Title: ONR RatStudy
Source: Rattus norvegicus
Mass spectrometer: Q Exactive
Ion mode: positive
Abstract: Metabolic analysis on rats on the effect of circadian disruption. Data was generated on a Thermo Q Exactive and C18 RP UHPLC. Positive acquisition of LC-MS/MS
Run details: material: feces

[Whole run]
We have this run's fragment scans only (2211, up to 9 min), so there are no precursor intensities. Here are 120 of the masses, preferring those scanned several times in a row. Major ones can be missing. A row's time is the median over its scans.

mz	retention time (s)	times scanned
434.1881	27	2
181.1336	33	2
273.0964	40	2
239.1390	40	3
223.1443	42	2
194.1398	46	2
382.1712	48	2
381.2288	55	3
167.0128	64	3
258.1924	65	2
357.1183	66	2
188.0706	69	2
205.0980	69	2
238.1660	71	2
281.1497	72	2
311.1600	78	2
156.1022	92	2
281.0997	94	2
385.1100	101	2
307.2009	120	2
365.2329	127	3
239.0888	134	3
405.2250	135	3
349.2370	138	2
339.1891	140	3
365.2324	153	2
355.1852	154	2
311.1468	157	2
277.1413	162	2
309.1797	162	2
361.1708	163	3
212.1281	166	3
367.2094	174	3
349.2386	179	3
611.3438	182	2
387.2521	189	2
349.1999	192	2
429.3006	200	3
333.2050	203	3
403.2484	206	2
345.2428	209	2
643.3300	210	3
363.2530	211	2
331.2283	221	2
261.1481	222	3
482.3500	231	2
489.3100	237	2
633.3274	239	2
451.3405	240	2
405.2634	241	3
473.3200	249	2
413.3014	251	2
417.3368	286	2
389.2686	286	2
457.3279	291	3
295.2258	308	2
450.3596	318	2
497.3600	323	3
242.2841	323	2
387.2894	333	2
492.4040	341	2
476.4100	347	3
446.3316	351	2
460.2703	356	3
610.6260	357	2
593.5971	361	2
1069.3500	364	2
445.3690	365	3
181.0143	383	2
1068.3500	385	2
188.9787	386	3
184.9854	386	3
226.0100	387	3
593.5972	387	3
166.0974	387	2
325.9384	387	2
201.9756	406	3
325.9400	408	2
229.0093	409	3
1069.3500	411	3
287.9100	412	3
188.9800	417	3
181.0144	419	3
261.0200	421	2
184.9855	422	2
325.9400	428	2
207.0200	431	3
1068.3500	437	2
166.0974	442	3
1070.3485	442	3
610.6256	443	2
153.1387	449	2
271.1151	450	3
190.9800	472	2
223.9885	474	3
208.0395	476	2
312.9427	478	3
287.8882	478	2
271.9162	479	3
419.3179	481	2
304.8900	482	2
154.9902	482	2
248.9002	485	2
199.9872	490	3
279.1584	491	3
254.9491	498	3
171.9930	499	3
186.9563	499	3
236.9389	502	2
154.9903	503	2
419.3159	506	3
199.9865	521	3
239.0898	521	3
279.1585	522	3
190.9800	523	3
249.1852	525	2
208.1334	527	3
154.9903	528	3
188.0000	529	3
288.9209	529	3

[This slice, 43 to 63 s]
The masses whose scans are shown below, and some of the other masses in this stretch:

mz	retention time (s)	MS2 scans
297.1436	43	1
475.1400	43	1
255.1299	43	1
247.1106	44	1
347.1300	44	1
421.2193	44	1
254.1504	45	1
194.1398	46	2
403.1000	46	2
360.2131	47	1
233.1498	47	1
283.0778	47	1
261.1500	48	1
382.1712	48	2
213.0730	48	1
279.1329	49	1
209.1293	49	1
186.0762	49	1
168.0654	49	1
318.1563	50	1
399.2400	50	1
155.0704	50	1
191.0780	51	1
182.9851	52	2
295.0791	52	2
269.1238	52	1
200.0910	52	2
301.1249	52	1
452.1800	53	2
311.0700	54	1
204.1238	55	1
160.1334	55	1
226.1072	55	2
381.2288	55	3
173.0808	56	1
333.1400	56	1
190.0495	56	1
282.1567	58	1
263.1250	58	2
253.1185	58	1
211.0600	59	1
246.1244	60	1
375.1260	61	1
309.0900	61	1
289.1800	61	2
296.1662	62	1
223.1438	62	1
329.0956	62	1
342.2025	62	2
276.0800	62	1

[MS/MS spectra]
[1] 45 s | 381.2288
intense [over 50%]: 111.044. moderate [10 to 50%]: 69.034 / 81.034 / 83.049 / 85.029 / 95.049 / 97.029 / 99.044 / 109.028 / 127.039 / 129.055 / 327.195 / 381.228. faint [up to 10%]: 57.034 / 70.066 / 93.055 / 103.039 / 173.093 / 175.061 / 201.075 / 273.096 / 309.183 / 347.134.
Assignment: Tentative composition C21H33O6+. Estimated probability 0.73.
Peaks: 57.034 = C3H5O+; 69.034 = C4H5O+; 81.034 = C5H5O+; 83.049 = C5H7O+; 85.029 = C4H5O2+; 93.055 = C3H9O3+; 95.049 = C6H7O+; 97.029 = C5H5O2+; 99.044 = C5H7O2+; 103.039 = C4H7O3+; 109.028 = C6H5O2+; 111.044 = C6H7O2+; 127.039 = C6H7O3+; 129.055 = C6H9O3+; 175.061 = C7H11O5+; 201.075 = C9H13O5+ (loss of C12H20O); 327.195 = C21H27O3+ (loss of 3 H2O); 381.228 = precursor

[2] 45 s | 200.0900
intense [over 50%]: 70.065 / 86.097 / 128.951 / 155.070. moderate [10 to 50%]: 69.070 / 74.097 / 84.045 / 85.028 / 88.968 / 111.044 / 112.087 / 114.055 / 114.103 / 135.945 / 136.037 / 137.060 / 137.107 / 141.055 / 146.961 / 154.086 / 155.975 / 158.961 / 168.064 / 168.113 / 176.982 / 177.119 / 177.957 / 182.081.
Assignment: Tentative composition C9H14NO4+. Estimated probability 0.83.
Peaks: 69.070 = C5H9+ (loss of C4H5NO4); 70.065 = C4H8N+ (loss of C5H6O4); 84.045 = C4H6NO+ (loss of C5H8O3); 85.028 = C4H5O2+ (loss of C5H9NO2); 86.097 = C5H12N+ (loss of C4H2O4); 111.044 = C6H7O2+ (loss of C3H7NO2); 114.055 = C5H8NO2+ (loss of C4H6O2); 137.060 = C8H9O2+ (loss of CH5NO2); 141.055 = C7H9O3+ (loss of C2H5NO); 154.086 = C8H12NO2+ (loss of CH2O2); 155.070 = C8H11O3+ (loss of CH3NO); 182.081 = C9H12NO3+ (loss of H2O)

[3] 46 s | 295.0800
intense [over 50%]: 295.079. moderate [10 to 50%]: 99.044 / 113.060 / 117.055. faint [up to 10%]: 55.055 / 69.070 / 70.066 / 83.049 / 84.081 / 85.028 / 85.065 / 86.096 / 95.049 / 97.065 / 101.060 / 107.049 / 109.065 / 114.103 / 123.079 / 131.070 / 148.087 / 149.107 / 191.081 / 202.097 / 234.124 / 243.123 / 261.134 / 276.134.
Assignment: Fragments with one fitting formula: 131.070 C6H11O3+, 117.055 C5H9O3+, 113.060 C6H9O2+, 86.096 C5H12N+, 85.028 C4H5O2+, 84.081 C5H10N+, 83.049 C5H7O+, 70.066 C4H8N+, 55.055 C4H7+.

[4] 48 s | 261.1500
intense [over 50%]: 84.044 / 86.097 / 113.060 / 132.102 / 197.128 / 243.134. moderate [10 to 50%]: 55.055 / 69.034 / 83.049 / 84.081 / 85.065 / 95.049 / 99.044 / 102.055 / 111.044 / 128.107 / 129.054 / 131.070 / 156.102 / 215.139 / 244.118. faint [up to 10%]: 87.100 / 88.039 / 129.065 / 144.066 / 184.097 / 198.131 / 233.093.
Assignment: Fragments with one fitting formula: 111.044 C6H7O2+, 85.065 C5H9O+, 83.049 C5H7O+, 69.034 C4H5O+, 55.055 C4H7+.

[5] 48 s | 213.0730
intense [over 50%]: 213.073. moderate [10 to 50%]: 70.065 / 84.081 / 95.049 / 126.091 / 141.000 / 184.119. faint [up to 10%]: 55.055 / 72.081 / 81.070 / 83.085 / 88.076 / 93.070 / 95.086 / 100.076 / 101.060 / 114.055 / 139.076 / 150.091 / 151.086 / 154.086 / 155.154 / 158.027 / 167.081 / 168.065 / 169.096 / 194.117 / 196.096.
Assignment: Fragments with one fitting formula: 83.085 C6H11+, 81.070 C6H9+, 70.065 C4H8N+, 55.055 C4H7+. Commonly read as 70.065 (proline immonium), though other structures fit.

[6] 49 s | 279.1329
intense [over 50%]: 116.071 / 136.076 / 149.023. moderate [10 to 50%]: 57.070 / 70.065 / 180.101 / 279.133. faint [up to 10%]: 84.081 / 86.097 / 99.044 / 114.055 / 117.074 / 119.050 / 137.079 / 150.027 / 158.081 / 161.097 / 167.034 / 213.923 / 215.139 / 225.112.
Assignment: C14H19N2O4+; most likely C14H18N2O4 as [M+H]+. No structure assigned. Estimated probability 0.94. Likely class: Carboxylic acids and derivatives.
Peaks: 57.070 = C4H9+; 70.065 = C4H8N+; 84.081 = C5H10N+ (loss of C9H9NO4); 86.097 = C5H12N+ (loss of C9H7NO4); 99.044 = C5H7O2+ (loss of C9H12N2O2); 114.055 = C5H8NO2+ (loss of C9H11NO2); 116.071 = C5H10NO2+ (loss of C9H9NO2); 119.050 = C8H7O+ (loss of C6H12N2O3); 136.076 = C8H10NO+ (loss of C6H9NO3); 149.023 = C8H5O3+ (loss of C6H14N2O); 158.081 = C7H12NO3+ (loss of C7H7NO); 161.097 = C11H13O+ (loss of C3H6N2O3); 167.034 = C8H7O4+ (loss of C6H12N2); 180.101 = C10H14NO2+ (loss of C4H5NO2); 225.112 = C12H17O4+ (loss of C2H2N2); 279.133 = precursor

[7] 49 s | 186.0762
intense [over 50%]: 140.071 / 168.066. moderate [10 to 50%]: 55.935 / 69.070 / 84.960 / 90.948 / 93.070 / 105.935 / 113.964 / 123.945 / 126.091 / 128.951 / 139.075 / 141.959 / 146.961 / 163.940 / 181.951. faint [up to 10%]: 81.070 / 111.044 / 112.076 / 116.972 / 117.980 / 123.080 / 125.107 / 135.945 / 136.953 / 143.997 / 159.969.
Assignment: C8H12NO4+; most likely C8H11NO4 as [M+H]+. No structure assigned. Estimated probability 0.82.
Peaks: 69.070 = C5H9+ (loss of C3H3NO4); 81.070 = C6H9+ (loss of C2H3NO4); 93.070 = C7H9+ (loss of CH3NO4); 111.044 = C6H7O2+ (loss of C2H5NO2); 112.076 = C6H10NO+ (loss of C2H2O3); 140.071 = C7H10NO2+ (loss of CH2O2); 168.066 = C8H10NO3+ (loss of H2O)

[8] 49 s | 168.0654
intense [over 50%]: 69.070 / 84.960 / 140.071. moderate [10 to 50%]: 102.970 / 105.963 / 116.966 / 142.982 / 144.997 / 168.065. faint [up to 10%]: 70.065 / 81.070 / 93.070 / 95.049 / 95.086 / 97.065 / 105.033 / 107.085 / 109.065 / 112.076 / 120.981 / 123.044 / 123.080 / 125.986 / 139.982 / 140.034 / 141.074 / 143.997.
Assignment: Elutes with scan 7, and together they fit one molecule, C8H11NO4, as [M+H]+ there and [M+H-H2O]+ here. The ion is then C8H10NO3+.

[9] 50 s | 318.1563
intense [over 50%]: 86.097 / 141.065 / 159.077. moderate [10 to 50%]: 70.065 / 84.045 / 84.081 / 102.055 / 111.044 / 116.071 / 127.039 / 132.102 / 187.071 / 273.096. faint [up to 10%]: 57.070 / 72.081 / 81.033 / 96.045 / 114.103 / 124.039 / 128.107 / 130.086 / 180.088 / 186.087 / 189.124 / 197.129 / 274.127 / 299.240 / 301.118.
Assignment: Tentative formulas, best first: C15H20N5O3+ 0.15. Fragments with one fitting formula: 141.065 C6H9N2O2+, 116.071 C5H10NO2+, 111.044 C6H7O2+, 102.055 C4H8NO2+, 96.045 C5H6NO+, 86.097 C5H12N+, 84.081 C5H10N+, 84.045 C4H6NO+, 72.081 C4H10N+, 70.065 C4H8N+, 57.070 C4H9+. Commonly read as 86.097 (leucine or isoleucine immonium), 84.081 (lysine or pipecolate immonium), 84.045 (glutamate or glutamine fragment), though other structures fit.

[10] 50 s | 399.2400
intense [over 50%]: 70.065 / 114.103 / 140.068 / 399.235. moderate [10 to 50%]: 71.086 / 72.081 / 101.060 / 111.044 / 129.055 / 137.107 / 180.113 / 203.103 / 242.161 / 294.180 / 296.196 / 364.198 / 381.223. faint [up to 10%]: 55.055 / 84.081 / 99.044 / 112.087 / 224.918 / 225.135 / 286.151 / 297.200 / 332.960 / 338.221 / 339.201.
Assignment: Fragments with one fitting formula: 137.107 C8H13N2+, 112.087 C5H10N3+, 99.044 C5H7O2+, 84.081 C5H10N+, 72.081 C4H10N+, 71.086 C5H11+, 70.065 C4H8N+, 55.055 C4H7+. Commonly read as 70.065 (proline immonium), though other structures fit.

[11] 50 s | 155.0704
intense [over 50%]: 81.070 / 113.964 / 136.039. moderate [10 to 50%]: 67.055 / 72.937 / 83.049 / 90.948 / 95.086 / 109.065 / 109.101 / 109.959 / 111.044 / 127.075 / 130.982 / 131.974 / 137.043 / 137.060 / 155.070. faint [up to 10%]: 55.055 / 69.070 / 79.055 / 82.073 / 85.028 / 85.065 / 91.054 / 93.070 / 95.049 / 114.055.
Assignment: Tentative composition C8H11O3+. Much of the strong signal is not assigned to this ion.

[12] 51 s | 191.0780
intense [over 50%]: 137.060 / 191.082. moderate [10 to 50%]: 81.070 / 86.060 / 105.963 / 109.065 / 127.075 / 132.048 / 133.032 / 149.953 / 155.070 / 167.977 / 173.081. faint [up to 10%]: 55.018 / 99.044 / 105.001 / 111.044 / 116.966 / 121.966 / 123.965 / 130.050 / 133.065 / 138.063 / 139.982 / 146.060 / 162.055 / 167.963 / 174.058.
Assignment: Fragments with one fitting formula: 130.050 C5H8NO3+, 86.060 C4H8NO+, 81.070 C6H9+, 55.018 C3H3O+.

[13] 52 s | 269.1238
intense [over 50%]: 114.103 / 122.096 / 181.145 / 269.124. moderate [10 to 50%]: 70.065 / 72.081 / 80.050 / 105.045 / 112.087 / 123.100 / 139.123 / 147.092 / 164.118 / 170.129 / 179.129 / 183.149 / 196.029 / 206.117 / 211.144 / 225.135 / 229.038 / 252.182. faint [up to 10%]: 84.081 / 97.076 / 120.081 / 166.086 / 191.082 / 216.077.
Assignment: Tentative formulas, best first: C11H17N4O4+ 0.72. Top candidate: [M+H]+ of C11H16N4O4. Assuming C11H17N4O4+: peaks explained: 225.135 C10H17N4O2+, 216.077 C11H10N3O2+, 191.082 C10H11N2O2+, 181.145 C9H17N4+, 179.129 C9H15N4+, 170.129 C8H16N3O+, 166.086 C9H12NO2+, 164.118 C9H14N3+, 147.092 C9H11N2+, 139.123 C8H15N2+, 122.096 C8H12N+, 120.081 C8H10N+, 114.103 C5H12N3+, 112.087 C5H10N3+, 105.045 C6H5N2+, 97.076 C5H9N2+, 84.081 C5H10N+, 80.050 C5H6N+, 72.081 C4H10N+, 70.065 C4H8N+. Neutral losses: CO2 to 225.135.

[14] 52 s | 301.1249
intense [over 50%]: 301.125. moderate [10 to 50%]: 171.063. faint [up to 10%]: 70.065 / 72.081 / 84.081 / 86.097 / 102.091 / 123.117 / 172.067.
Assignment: Fragments with one fitting formula: 86.097 C5H12N+, 84.081 C5H10N+, 72.081 C4H10N+, 70.065 C4H8N+.

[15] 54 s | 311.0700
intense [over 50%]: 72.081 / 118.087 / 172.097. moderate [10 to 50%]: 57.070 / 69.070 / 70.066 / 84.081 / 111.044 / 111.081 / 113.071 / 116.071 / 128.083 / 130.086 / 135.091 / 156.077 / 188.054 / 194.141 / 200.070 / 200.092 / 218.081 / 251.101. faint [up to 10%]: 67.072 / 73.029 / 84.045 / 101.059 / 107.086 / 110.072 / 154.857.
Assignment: Tentative formulas, best first: C13H15N2O5S+ 0.30. Fragments with one fitting formula: 116.071 C5H10NO2+, 113.071 C5H9N2O+, 111.081 C7H11O+, 111.044 C6H7O2+, 107.086 C8H11+, 84.081 C5H10N+, 84.045 C4H6NO+, 73.029 C3H5O2+, 72.081 C4H10N+, 70.066 C4H8N+, 69.070 C5H9+, 57.070 C4H9+. Commonly read as 84.081 (lysine or pipecolate immonium), 70.066 (proline immonium), though other structures fit.

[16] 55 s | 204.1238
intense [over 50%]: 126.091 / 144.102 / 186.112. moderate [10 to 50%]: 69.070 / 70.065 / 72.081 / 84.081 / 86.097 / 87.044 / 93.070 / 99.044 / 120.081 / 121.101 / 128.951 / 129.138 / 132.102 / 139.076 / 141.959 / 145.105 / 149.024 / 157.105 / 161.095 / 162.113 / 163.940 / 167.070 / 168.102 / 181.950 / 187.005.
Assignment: Tentative composition C9H18NO4+. Estimated probability 0.86.
Peaks: 69.070 = C5H9+ (loss of C4H9NO4); 70.065 = C4H8N+ (loss of C5H10O4); 72.081 = C4H10N+ (loss of C5H8O4); 84.081 = C5H10N+ (loss of C4H8O4); 86.097 = C5H12N+ (loss of C4H6O4); 87.044 = C4H7O2+ (loss of C5H11NO2); 93.070 = C7H9+; 99.044 = C5H7O2+ (loss of C4H11NO2); 120.081 = C8H10N+; 126.091 = C7H12NO+ (loss of C2H6O3); 132.102 = C6H14NO2+ (loss of C3H4O2); 139.076 = C8H11O2+; 144.102 = C7H14NO2+ (loss of C2H4O2); 162.113 = C7H16NO3+ (loss of C2H2O); 168.102 = C9H14NO2+ (loss of 2 H2O); 186.112 = C9H16NO3+ (loss of H2O)

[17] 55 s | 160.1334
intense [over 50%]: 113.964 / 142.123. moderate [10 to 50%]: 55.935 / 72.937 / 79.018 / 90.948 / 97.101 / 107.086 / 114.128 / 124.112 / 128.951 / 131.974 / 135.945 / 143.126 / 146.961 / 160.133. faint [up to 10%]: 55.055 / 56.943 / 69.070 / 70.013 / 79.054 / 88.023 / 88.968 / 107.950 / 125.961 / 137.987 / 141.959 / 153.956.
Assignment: Neutral losses: H2O to 142.123, 2 H2O to 124.112, CH2O2 to 114.128. Fragments with one fitting formula: 114.128 C7H16N+, 97.101 C7H13+, 69.070 C5H9+, 55.055 C4H7+.

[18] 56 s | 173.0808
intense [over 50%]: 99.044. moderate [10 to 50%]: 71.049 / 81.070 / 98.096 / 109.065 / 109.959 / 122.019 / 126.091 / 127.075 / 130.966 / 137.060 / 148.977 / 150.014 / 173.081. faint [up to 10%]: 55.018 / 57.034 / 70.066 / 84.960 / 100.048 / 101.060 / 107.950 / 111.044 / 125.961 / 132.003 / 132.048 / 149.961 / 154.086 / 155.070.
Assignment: C8H13O4+; most likely C8H12O4 as [M+H]+. No structure assigned. Estimated probability 0.76.
Peaks: 55.018 = C3H3O+ (loss of C5H10O3); 57.034 = C3H5O+ (loss of C5H8O3); 71.049 = C4H7O+ (loss of C4H6O3); 81.070 = C6H9+ (loss of C2H4O4); 99.044 = C5H7O2+ (loss of C3H6O2); 101.060 = C5H9O2+ (loss of C3H4O2); 109.065 = C7H9O+ (loss of CH2O2 + H2O); 111.044 = C6H7O2+ (loss of C2H6O2); 127.075 = C7H11O2+ (loss of CH2O2); 137.060 = C8H9O2+ (loss of 2 H2O); 155.070 = C8H11O3+ (loss of H2O); 173.081 = precursor

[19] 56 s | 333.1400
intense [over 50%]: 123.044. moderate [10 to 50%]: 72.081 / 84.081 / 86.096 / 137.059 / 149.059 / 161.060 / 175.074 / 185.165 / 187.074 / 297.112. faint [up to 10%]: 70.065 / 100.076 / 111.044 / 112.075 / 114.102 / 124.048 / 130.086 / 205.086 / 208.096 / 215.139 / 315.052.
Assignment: Fragments with one fitting formula: 86.096 C5H12N+, 84.081 C5H10N+, 72.081 C4H10N+, 70.065 C4H8N+. Commonly read as 86.096 (leucine or isoleucine immonium), 84.081 (lysine or pipecolate immonium), though other structures fit.

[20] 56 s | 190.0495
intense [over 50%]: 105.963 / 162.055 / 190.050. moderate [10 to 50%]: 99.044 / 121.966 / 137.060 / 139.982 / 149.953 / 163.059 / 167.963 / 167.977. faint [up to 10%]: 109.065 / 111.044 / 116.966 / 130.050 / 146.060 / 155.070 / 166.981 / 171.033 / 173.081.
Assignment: Ion formula C10H8NO3+; adduct and structure open. This scan alone may not settle the call.

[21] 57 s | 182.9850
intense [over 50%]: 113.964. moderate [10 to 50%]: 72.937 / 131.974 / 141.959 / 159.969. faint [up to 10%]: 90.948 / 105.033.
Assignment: Reads as inorganic or metal-containing ion. Estimated probability 0.80.

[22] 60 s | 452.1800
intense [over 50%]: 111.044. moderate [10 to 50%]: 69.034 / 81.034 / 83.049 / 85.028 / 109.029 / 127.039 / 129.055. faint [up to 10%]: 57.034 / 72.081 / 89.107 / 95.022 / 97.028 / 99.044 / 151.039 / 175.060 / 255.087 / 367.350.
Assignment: Fragments with one fitting formula: 129.055 C6H9O3+, 127.039 C6H7O3+, 111.044 C6H7O2+, 109.029 C6H5O2+, 99.044 C5H7O2+, 89.107 C4H13N2+, 85.028 C4H5O2+, 83.049 C5H7O+, 81.034 C5H5O+, 72.081 C4H10N+, 69.034 C4H5O+, 57.034 C3H5O+.

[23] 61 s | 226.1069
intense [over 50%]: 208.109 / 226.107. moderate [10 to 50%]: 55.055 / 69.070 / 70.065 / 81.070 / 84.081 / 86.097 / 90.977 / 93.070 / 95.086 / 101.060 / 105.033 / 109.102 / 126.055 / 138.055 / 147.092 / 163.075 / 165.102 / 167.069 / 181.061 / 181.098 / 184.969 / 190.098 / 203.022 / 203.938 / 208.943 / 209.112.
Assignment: Tentative composition C11H16NO4+. This scan alone may not settle the call.

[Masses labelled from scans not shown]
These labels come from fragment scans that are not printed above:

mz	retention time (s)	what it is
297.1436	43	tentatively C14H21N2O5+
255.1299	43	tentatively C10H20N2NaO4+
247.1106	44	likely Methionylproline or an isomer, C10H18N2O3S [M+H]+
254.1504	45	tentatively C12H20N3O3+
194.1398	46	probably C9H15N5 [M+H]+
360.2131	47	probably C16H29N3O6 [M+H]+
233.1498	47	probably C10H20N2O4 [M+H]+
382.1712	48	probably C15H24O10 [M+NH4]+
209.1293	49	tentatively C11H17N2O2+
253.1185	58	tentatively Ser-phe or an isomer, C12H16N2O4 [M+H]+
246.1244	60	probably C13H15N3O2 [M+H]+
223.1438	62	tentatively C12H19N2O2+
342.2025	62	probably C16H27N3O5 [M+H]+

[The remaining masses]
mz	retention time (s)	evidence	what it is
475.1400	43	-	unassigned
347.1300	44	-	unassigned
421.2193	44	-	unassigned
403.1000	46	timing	probably [M+K]+ of the molecule that gives 382.1712 (C15H24O10)
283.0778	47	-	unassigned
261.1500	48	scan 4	unassigned
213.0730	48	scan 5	unassigned
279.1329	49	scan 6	probably C14H18N2O4 [M+H]+
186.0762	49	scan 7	probably C8H11NO4 [M+H]+
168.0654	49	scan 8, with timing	probably [M+H-H2O]+ of the molecule that gives 186.0762 (C8H11NO4)
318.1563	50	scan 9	unassigned
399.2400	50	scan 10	unassigned
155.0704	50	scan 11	tentatively C8H11O3+ (the spectrum may be mixed)
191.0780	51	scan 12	unassigned
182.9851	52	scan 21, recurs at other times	probably an inorganic or metal-containing ion (perhaps background, or a peak's tail)
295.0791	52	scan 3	unassigned
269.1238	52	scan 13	unassigned
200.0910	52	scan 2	tentatively C9H14NO4+
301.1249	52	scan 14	unassigned
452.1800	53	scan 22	unassigned
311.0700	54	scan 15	unassigned
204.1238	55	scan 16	tentatively C9H18NO4+
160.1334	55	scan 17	unassigned
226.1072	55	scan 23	tentatively C11H16NO4+
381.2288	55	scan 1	tentatively C21H33O6+
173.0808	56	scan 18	probably C8H12O4 [M+H]+
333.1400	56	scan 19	unassigned
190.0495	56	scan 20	probably C10H8NO3+
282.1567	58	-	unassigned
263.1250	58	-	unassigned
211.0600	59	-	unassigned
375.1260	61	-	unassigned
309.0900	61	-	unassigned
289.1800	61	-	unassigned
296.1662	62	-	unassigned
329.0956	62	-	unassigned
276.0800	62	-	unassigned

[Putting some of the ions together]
- At 48 s, 2 masses probably come from one molecule, C15H24O10: 382.1712 [M+NH4]+ and 403.1000 [M+K]+.
- At 49 s, 2 masses probably come from one molecule, C8H11NO4: 186.0762 [M+H]+ and 168.0654 [M+H-H2O]+.